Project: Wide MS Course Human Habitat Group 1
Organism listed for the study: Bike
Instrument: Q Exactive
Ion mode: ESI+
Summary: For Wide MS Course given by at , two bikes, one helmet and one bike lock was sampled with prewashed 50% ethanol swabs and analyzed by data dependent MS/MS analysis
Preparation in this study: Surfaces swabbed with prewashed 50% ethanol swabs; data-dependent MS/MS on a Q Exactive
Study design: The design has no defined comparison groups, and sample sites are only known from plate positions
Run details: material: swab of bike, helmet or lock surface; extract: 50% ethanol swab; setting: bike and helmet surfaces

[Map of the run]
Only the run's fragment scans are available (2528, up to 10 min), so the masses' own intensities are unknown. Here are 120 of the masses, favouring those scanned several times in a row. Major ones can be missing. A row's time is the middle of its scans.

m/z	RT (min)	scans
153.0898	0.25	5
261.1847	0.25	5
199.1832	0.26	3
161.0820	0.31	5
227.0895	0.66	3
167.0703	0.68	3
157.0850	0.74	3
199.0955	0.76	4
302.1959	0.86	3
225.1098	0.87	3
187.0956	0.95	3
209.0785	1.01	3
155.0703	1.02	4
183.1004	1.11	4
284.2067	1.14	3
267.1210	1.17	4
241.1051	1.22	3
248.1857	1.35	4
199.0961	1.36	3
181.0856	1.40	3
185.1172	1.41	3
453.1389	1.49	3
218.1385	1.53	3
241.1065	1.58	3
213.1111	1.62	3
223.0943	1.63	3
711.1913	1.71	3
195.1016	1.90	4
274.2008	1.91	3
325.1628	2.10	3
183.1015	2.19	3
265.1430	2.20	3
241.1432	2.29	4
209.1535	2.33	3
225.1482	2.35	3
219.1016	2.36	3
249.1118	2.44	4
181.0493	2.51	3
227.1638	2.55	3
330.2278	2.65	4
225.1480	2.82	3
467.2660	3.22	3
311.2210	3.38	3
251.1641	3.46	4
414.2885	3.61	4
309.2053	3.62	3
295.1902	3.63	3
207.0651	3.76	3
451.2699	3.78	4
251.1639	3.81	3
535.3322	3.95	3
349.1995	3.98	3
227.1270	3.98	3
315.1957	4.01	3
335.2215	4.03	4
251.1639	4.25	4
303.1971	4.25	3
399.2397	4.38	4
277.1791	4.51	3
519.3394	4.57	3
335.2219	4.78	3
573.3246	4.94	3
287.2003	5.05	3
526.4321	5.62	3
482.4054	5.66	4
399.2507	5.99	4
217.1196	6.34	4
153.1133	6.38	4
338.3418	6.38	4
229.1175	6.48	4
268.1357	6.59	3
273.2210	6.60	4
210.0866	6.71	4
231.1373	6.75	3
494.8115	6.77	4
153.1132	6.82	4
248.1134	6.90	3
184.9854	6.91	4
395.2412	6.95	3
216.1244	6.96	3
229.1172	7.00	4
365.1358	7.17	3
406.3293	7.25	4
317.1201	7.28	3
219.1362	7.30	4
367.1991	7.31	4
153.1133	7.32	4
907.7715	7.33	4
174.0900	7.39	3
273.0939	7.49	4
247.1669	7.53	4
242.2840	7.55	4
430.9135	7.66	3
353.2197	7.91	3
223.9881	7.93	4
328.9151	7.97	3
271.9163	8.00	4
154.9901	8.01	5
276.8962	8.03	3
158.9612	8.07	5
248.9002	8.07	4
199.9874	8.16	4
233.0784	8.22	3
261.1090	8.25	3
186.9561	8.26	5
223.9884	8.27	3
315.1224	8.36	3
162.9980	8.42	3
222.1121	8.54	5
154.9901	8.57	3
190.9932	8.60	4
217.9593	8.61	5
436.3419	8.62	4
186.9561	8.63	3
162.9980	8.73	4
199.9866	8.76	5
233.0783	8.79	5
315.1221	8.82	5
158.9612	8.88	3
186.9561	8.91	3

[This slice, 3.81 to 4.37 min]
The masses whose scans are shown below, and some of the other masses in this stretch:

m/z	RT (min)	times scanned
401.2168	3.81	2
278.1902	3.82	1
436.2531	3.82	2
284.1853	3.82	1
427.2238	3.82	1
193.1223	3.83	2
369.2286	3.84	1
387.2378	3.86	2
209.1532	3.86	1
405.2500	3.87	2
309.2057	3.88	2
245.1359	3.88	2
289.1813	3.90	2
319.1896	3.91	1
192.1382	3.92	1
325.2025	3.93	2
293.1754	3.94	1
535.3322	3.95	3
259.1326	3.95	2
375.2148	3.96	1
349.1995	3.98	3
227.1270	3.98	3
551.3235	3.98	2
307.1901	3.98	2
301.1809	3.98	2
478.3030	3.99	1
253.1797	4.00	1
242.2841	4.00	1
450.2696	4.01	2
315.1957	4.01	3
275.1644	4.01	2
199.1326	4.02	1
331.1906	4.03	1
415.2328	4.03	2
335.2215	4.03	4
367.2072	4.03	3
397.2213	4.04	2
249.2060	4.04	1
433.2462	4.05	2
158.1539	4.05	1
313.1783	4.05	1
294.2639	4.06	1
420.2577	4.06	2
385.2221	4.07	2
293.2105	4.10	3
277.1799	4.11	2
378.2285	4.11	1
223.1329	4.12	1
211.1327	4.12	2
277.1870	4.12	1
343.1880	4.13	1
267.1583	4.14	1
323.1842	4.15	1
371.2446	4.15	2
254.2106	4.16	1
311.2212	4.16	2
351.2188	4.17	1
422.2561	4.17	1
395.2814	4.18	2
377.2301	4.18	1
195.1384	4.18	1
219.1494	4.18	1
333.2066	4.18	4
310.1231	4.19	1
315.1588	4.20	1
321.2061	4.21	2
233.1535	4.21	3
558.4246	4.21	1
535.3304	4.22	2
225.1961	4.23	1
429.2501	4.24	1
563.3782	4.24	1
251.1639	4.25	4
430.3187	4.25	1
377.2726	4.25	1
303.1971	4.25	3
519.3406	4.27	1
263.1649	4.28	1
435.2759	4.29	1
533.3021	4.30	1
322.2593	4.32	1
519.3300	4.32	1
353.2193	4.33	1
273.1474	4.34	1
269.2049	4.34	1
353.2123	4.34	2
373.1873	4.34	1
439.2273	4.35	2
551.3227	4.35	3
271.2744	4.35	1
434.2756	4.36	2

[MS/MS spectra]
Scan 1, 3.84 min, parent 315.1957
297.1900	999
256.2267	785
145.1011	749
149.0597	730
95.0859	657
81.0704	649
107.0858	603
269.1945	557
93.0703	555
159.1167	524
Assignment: Fragments with one fitting formula: 159.1167 C12H15+, 145.1011 C11H13+, 107.0858 C8H11+, 95.0859 C7H11+, 93.0703 C7H9+, 81.0704 C6H9+.

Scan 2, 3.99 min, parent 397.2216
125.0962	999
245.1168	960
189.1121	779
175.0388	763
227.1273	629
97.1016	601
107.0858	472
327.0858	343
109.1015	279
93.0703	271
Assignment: Candidate ion formulas, none certain: C21H33O7+, score 0.72. Top candidate: [M+H]+ of C21H32O7. Assuming C21H33O7+: assigned ions: 227.1273 C12H19O4+, 189.1121 C9H17O4+, 175.0388 C10H7O3+, 109.1015 C8H13+, 107.0858 C8H11+, 97.1016 C7H13+, 93.0703 C7H9+.

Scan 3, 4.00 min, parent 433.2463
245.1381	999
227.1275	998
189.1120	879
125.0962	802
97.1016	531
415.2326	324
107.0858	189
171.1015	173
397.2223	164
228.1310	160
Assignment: Fragments with one fitting formula: 171.1015 C9H15O3+, 107.0858 C8H11+, 97.1016 C7H13+.

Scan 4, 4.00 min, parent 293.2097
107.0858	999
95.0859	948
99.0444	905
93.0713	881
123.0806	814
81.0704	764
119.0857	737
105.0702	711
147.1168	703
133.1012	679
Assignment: Ion formula C18H29O3+; adduct and structure open.
Annotated peaks: 147.1168: C11H15+; 119.0857: C9H11+; 107.0858: C8H11+; 105.0702: C8H9+; 99.0444: C5H7O2+; 95.0859: C7H11+; 81.0704: C6H9+

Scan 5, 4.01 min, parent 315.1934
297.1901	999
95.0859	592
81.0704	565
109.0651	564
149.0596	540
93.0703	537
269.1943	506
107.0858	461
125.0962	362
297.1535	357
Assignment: Fragments with one fitting formula: 109.0651 C7H9O+, 107.0858 C8H11+, 95.0859 C7H11+, 93.0703 C7H9+, 81.0704 C6H9+.

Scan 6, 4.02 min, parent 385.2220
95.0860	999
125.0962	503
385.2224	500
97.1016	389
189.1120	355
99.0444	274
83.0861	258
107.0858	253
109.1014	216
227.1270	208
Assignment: Ion formula C20H33O7+; adduct and structure open. Another ion of the same compound would help confirm this.
Annotated peaks: 385.2224: precursor; 227.1270: C12H19O4+; 189.1120: C9H17O4+; 109.1014: C8H13+; 107.0858: C8H11+; 99.0444: C5H7O2+; 97.1016: C7H13+; 95.0860: C7H11+; 83.0861: C6H11+

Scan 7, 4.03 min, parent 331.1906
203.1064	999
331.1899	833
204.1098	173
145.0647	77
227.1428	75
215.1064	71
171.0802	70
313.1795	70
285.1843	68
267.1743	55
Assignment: Ion formula C20H27O4+; adduct and structure open.
Annotated peaks: 331.1899: precursor; 313.1795: C20H25O3+ (loss of H2O); 285.1843: C19H25O2+ (loss of CH2O2); 267.1743: C19H23O+ (loss of CH2O2 + H2O); 227.1428: C16H19O+; 215.1064: C14H15O2+; 203.1064: C13H15O2+; 171.0802: C12H11O+; 145.0647: C10H9O+

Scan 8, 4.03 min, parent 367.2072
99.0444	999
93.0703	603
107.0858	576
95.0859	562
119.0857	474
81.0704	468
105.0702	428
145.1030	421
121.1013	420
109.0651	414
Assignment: Fragments with one fitting formula: 119.0857 C9H11+, 109.0651 C7H9O+, 107.0858 C8H11+, 105.0702 C8H9+, 99.0444 C5H7O2+, 95.0859 C7H11+, 93.0703 C7H9+, 81.0704 C6H9+.

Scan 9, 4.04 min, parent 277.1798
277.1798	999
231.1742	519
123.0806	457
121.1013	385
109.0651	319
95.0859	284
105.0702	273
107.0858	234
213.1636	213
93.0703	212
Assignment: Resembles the [M+H]+ spectrum of pinusolidic acid (C=C1CCC2C(C)(C(=O)O)CCCC2(C)C1CCC1=CCOC1=O, m/z 333.2060); the precursor differs by -C3H4O. Formula C17H24O3, [M+H]+. The link is tentative.
Annotated peaks: 277.1798: precursor; 231.1742: C16H23O+ (loss of CH2O2); 213.1636: C16H21+ (loss of CH2O2 + H2O); 109.0651: C7H9O+; 107.0858: C8H11+; 105.0702: C8H9+; 95.0859: C7H11+; 93.0703: C7H9+

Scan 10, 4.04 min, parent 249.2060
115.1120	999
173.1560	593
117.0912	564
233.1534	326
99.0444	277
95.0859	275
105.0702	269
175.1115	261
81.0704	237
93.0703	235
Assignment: Likely formula C13H28O4 ([M+H]+, ion C13H29O4+).
Annotated peaks: 117.0912: C6H13O2+; 115.1120: C7H15O+; 105.0702: C8H9+; 99.0444: C5H7O2+; 95.0859: C7H11+; 93.0703: C7H9+; 81.0704: C6H9+

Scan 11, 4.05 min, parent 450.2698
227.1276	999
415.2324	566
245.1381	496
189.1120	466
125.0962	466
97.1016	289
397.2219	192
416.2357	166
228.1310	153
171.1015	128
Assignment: Best ion formula, uncertain: C21H40NO9+.
Annotated peaks: 415.2324: C21H35O8+ (loss of H2O + NH3); 397.2219: C21H33O7+ (loss of 2 H2O + NH3); 245.1381: C12H21O5+; 227.1276: C12H19O4+; 189.1120: C9H17O4+; 171.1015: C9H15O3+; 97.1016: C7H13+

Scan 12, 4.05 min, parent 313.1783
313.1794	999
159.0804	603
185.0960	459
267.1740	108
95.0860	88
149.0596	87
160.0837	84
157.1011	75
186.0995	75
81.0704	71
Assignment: Likely formula C20H24O3 ([M+H]+, ion C20H25O3+).
Annotated peaks: 313.1794: precursor; 267.1740: C19H23O+ (loss of CH2O2); 185.0960: C13H13O+; 159.0804: C11H11O+; 157.1011: C12H13+; 149.0596: C9H9O2+; 95.0860: C7H11+; 81.0704: C6H9+
Structure candidates, most likely first: C=C(C)c1ccc2c(c1)C(=O)CC1C(C)(C(=O)O)CCCC21C as [M+H]+ (in silico) (0.09); 15-Hydroxy-7-oxodehydroabietic acid, CC(C)(O)c1ccc2c(c1)C(=O)CC1C(C)(C(=O)O)CCCC21C as [M+H-H2O]+ (0.08); something else (0.83)

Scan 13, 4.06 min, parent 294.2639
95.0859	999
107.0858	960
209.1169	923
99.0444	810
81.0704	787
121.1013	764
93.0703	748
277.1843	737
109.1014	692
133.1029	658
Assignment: Best ion formula, uncertain: C15H36NO4+. The call may need more than this one scan.
Annotated peaks: 109.1014: C8H13+; 107.0858: C8H11+; 99.0444: C5H7O2+; 95.0859: C7H11+; 93.0703: C7H9+; 81.0704: C6H9+
Structure candidates for C15H32O4 [M+NH4]+, most likely first: 2-[2-(2-nonoxyethoxy)ethoxy]ethanol, CCCCCCCCCOCCOCCOCCO (0.17); something else (0.83)

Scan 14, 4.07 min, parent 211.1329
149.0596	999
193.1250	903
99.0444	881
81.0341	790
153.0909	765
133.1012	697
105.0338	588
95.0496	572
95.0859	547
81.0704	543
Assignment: Likely formula C12H18O3 ([M+H]+, ion C12H19O3+).
Annotated peaks: 153.0909: C9H13O2+ (loss of C3H6O); 149.0596: C9H9O2+; 105.0338: C7H5O+; 99.0444: C5H7O2+; 95.0859: C7H11+; 95.0496: C6H7O+; 81.0704: C6H9+; 81.0341: C5H5O+

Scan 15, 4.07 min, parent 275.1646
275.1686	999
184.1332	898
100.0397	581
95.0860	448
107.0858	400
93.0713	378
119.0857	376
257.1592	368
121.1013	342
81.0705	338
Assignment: Fragments with one fitting formula: 119.0857 C9H11+, 107.0858 C8H11+, 95.0860 C7H11+, 81.0705 C6H9+.

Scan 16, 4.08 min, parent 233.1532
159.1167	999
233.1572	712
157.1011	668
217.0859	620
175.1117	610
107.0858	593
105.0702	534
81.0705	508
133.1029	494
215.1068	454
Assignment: Fragments with one fitting formula: 159.1167 C12H15+, 157.1011 C12H13+, 107.0858 C8H11+, 105.0702 C8H9+, 81.0705 C6H9+.

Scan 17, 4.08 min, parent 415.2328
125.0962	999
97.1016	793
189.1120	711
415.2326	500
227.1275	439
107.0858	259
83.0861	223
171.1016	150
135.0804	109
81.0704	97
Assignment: Ion formula C21H35O8+; adduct and structure open.
Annotated peaks: 415.2326: precursor; 227.1275: C12H19O4+; 189.1120: C9H17O4+; 171.1016: C9H15O3+; 107.0858: C8H11+; 97.1016: C7H13+; 83.0861: C6H11+; 81.0704: C6H9+

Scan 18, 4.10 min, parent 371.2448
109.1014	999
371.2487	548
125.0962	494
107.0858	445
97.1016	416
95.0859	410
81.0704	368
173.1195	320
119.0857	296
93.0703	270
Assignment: Fragments with one fitting formula: 119.0857 C9H11+, 109.1014 C8H13+, 107.0858 C8H11+, 97.1016 C7H13+, 95.0859 C7H11+, 93.0703 C7H9+, 81.0704 C6H9+.

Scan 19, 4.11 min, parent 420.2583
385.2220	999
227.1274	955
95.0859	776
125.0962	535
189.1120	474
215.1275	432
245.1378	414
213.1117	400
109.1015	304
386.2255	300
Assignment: Best ion formula, uncertain: C20H38NO8+.
Annotated peaks: 385.2220: C20H33O7+ (loss of H2O + NH3); 245.1378: C12H21O5+; 227.1274: C12H19O4+; 215.1275: C11H19O4+; 213.1117: C11H17O4+; 189.1120: C9H17O4+; 109.1015: C8H13+; 95.0859: C7H11+

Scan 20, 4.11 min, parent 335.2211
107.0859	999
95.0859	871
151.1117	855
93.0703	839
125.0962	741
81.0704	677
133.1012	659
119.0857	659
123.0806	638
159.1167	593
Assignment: Ion formula C20H31O4+; adduct and structure open.
Annotated peaks: 159.1167: C12H15+; 151.1117: C10H15O+; 119.0857: C9H11+; 107.0859: C8H11+; 95.0859: C7H11+; 93.0703: C7H9+; 81.0704: C6H9+

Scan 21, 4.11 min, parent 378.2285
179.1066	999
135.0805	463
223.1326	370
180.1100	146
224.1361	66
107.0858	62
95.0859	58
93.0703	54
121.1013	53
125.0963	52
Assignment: [M+NH4]+ of C21H28O5; a weak lead is CC(C)(c1ccc(OCCO)cc1)c1ccc(OCCOCCO)cc1 or something close to it.
Annotated peaks: 223.1326: C13H19O3+; 179.1066: C11H15O2+; 107.0858: C8H11+; 95.0859: C7H11+; 93.0703: C7H9+
Structure candidates for C21H28O5 [M+NH4]+, most likely first: CC(C)(c1ccc(OCCO)cc1)c1ccc(OCCOCCO)cc1 (0.40); something else (0.60)

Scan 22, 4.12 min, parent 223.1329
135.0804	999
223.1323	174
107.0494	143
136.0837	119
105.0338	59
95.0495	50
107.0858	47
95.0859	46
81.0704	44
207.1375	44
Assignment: Ion formula C13H19O3+; adduct and structure open.
Annotated peaks: 223.1323: precursor; 107.0858: C8H11+; 107.0494: C7H7O+; 105.0338: C7H5O+; 95.0859: C7H11+; 95.0495: C6H7O+; 81.0704: C6H9+

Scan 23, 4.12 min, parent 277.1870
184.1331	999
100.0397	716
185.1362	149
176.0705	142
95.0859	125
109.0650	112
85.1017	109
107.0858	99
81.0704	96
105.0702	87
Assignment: Candidate ion formulas, none certain: C11H25N4O4+, score 0.21. Fragments with one fitting formula: 109.0650 C7H9O+, 107.0858 C8H11+, 100.0397 C4H6NO2+.

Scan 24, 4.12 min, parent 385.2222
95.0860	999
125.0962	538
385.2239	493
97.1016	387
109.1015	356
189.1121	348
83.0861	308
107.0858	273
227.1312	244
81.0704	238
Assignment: Best ion formula, uncertain: C20H33O7+. Another ion of the same compound would help confirm this.
Annotated peaks: 385.2239: precursor; 189.1121: C9H17O4+; 109.1015: C8H13+; 107.0858: C8H11+; 97.1016: C7H13+; 95.0860: C7H11+; 83.0861: C6H11+; 81.0704: C6H9+

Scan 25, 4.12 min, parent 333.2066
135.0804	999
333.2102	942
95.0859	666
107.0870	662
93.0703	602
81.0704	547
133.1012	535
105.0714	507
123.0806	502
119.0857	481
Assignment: Fragments with one fitting formula: 119.0857 C9H11+, 95.0859 C7H11+, 93.0703 C7H9+, 81.0704 C6H9+.

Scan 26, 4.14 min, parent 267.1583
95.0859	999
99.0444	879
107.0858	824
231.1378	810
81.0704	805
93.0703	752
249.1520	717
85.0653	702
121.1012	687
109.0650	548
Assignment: Ion formula C15H23O4+; adduct and structure open.
Annotated peaks: 231.1378: C15H19O2+ (loss of 2 H2O); 109.0650: C7H9O+; 107.0858: C8H11+; 99.0444: C5H7O2+; 95.0859: C7H11+; 93.0703: C7H9+; 85.0653: C5H9O+; 81.0704: C6H9+
Structure candidates, most likely first: CC1=COC2OC3(C)CCC4C(C)CCC1C24OO3 as [M+H]+ (0.14); Dihydroartemisinin, CC1CCC2C(C)C(O)OC3OC4(C)CCC1C32OO4 as [M+H-H2O]+ (0.09); CC1CCC2C(C)C(O)OC3OCC4(C)CC1C32OO4 as [M+H-H2O]+ (0.04); something else (0.73)

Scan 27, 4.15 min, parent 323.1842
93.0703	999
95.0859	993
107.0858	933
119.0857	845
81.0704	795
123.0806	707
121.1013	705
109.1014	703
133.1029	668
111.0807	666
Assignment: Best ion formula, uncertain: C18H27O5+.
Annotated peaks: 119.0857: C9H11+; 111.0807: C7H11O+; 109.1014: C8H13+; 107.0858: C8H11+; 95.0859: C7H11+; 93.0703: C7H9+; 81.0704: C6H9+

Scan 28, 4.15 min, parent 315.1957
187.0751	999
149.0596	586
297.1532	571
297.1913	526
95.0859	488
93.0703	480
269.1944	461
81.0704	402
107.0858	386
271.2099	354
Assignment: Fragments with one fitting formula: 107.0858 C8H11+, 95.0859 C7H11+, 93.0703 C7H9+, 81.0704 C6H9+.

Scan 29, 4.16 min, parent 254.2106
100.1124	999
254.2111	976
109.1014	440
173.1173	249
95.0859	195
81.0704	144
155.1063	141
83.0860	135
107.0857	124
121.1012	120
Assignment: Ion formula C15H28NO2+; adduct and structure open.
Annotated peaks: 254.2111: precursor; 155.1063: C9H15O2+ (loss of C6H13N); 109.1014: C8H13+; 107.0857: C8H11+; 100.1124: C6H14N+; 95.0859: C7H11+; 83.0860: C6H11+; 81.0704: C6H9+

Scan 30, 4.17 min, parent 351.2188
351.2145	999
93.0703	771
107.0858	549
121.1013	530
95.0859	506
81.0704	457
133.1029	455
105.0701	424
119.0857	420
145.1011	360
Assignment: Candidate ion formulas, none certain: C17H35O5S+, score 0.78; C20H32ClN2O+, score 0.09. Top candidate: [M+H]+ of C17H34O5S. Assuming C17H35O5S+: assigned product ions: 145.1011 C11H13+, 119.0857 C9H11+, 107.0858 C8H11+, 105.0701 C8H9+, 95.0859 C7H11+, 93.0703 C7H9+, 81.0704 C6H9+.

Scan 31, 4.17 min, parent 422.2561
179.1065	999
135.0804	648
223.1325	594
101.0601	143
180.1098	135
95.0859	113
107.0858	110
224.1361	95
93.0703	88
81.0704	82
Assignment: Candidate ion formulas, none certain: C20H40NO6S+, score 0.23. Fragments with one fitting formula: 107.0858 C8H11+, 101.0601 C5H9O2+, 95.0859 C7H11+, 93.0703 C7H9+, 81.0704 C6H9+.

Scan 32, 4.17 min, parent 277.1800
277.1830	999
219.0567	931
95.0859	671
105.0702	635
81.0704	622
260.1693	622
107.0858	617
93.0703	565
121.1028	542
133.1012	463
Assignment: Fragments with one fitting formula: 107.0858 C8H11+, 105.0702 C8H9+, 95.0859 C7H11+, 93.0703 C7H9+, 81.0704 C6H9+.

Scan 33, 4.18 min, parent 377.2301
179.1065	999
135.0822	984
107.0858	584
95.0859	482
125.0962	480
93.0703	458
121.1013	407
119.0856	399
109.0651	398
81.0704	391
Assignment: Fragments with one fitting formula: 119.0856 C9H11+, 109.0651 C7H9O+, 107.0858 C8H11+, 95.0859 C7H11+, 93.0703 C7H9+, 81.0704 C6H9+.

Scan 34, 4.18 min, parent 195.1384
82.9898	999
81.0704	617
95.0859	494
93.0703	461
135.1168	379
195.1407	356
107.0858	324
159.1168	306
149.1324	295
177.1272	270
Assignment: Ion formula C12H19O2+; adduct and structure open.
Annotated peaks: 177.1272: C12H17O+ (loss of H2O); 159.1168: C12H15+ (loss of 2 H2O); 149.1324: C11H17+ (loss of CH2O2); 135.1168: C10H15+ (loss of C2H4O2); 107.0858: C8H11+ (loss of C4H8O2); 95.0859: C7H11+; 93.0703: C7H9+; 81.0704: C6H9+

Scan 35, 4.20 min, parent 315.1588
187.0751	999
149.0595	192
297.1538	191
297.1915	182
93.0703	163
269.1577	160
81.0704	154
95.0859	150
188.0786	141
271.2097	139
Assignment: Likely formula C19H22O4 ([M+H]+, ion C19H23O4+).
Annotated peaks: 187.0751: C12H11O2+; 149.0595: C9H9O2+; 95.0859: C7H11+; 93.0703: C7H9+; 81.0704: C6H9+
Structure candidates for C19H22O4 [M+H]+, most likely first: CC(=O)c1ccc2c(c1)C(=O)CC1C(C)(C(=O)O)CCCC21C (0.26); something else (0.74)

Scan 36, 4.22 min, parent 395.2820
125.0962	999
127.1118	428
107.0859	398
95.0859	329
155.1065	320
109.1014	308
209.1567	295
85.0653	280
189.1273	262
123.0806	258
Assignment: Candidate ion formulas, none certain: C20H43O5S+, score 0.20; C22H40N2O2P+, score 0.12. Fragments with one fitting formula: 155.1065 C9H15O2+, 127.1118 C8H15O+, 109.1014 C8H13+, 107.0859 C8H11+, 95.0859 C7H11+, 85.0653 C5H9O+.

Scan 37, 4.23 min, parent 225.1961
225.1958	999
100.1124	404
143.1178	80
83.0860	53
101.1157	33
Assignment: Dicyclohexylurea, O=C(NC1CCCCC1)NC1CCCCC1; C13H24N2O, [M+H]+. No standard was run.
Annotated peaks: 225.1958: precursor; 143.1178: C7H15N2O+ from *NC(=O)NC1CCCCC1; 100.1124: C6H14N+ from *NC1CCCCC1; 83.0860: C6H11+ from *C1CCCCC1
Structure candidates for C13H24N2O [M+H]+, most likely first: Dicyclohexylurea, O=C(NC1CCCCC1)NC1CCCCC1 (0.97); something else (0.03)

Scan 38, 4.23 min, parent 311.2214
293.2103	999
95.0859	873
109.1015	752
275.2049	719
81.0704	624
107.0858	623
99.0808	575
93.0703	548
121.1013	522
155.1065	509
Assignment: Ion formula C18H31O4+; adduct and structure open.
Annotated peaks: 293.2103: C18H29O3+ (loss of H2O); 155.1065: C9H15O2+; 109.1015: C8H13+; 107.0858: C8H11+; 99.0808: C6H11O+; 95.0859: C7H11+; 93.0703: C7H9+; 81.0704: C6H9+

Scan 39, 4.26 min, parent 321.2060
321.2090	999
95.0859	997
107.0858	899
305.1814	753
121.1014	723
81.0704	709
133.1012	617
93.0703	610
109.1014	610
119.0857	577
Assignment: Fragments with one fitting formula: 119.0857 C9H11+, 109.1014 C8H13+, 107.0858 C8H11+, 95.0859 C7H11+, 93.0703 C7H9+, 81.0704 C6H9+.

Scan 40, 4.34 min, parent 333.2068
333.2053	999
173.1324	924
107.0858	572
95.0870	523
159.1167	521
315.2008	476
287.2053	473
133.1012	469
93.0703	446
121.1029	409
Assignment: Ion formula C20H29O4+; adduct and structure open.
Annotated peaks: 333.2053: precursor; 173.1324: C13H17+; 159.1167: C12H15+; 107.0858: C8H11+; 93.0703: C7H9+

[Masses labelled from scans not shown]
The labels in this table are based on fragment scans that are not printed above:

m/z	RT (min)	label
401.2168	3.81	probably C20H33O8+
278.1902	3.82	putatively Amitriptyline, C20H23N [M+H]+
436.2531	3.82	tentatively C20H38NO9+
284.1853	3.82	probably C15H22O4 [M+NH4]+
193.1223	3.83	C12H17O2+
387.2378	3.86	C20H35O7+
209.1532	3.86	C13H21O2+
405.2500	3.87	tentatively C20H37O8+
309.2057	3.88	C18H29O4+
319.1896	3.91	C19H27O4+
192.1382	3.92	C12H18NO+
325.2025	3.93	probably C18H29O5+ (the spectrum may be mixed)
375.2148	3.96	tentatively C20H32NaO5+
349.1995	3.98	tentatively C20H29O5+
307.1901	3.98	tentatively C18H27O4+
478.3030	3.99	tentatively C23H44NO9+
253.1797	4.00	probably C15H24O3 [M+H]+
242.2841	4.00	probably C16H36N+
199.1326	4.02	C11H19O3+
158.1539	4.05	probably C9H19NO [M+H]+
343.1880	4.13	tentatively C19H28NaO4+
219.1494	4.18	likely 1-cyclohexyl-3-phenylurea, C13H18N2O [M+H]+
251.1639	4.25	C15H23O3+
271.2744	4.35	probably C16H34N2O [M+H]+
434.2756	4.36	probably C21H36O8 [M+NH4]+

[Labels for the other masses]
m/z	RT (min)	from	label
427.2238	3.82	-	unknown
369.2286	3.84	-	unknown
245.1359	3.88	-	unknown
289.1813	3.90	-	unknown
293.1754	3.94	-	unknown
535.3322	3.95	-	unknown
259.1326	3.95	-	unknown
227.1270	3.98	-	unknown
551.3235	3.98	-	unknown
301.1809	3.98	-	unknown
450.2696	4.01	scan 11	tentatively C21H40NO9+
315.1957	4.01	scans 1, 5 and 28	unknown
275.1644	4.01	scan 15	unknown
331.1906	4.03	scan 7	C20H27O4+
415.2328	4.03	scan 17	C21H35O8+
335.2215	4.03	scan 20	C20H31O4+
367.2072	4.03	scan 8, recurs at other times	unknown (perhaps background, or a peak's tail)
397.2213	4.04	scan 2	unknown
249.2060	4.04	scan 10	probably C13H28O4 [M+H]+
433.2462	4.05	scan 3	unknown
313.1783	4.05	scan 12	probably C20H24O3 [M+H]+
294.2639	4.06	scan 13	tentatively C15H36NO4+
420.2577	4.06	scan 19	tentatively C20H38NO8+
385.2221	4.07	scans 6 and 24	probably C20H33O7+
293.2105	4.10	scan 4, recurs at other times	C18H29O3+ (perhaps background, or a peak's tail)
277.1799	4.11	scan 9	probably C17H24O3 [M+H]+
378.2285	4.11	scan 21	tentatively CC(C)(c1ccc(OCCO)cc1)c1ccc(OCCOCCO)cc1 or an isomer, C21H28O5 [M+NH4]+, usually a lab contaminant
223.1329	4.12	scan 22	C13H19O3+
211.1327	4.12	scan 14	probably C12H18O3 [M+H]+
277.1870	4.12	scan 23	unknown
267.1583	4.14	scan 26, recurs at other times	C15H23O4+ (perhaps background, or a peak's tail)
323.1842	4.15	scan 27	tentatively C18H27O5+
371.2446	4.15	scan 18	unknown
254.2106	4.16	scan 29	C15H28NO2+
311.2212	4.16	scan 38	C18H31O4+
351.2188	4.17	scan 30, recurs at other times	unknown (perhaps background, or a peak's tail)
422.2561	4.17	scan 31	unknown
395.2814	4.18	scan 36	unknown
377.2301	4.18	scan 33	unknown
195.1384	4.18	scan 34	C12H19O2+
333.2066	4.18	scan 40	C20H29O4+
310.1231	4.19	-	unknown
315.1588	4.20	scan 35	probably C19H22O4 [M+H]+
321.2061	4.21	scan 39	unknown
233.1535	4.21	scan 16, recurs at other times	unknown (perhaps background, or a peak's tail)
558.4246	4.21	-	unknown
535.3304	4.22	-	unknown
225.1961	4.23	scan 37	Dicyclohexylurea, C13H24N2O [M+H]+, usually a lab contaminant
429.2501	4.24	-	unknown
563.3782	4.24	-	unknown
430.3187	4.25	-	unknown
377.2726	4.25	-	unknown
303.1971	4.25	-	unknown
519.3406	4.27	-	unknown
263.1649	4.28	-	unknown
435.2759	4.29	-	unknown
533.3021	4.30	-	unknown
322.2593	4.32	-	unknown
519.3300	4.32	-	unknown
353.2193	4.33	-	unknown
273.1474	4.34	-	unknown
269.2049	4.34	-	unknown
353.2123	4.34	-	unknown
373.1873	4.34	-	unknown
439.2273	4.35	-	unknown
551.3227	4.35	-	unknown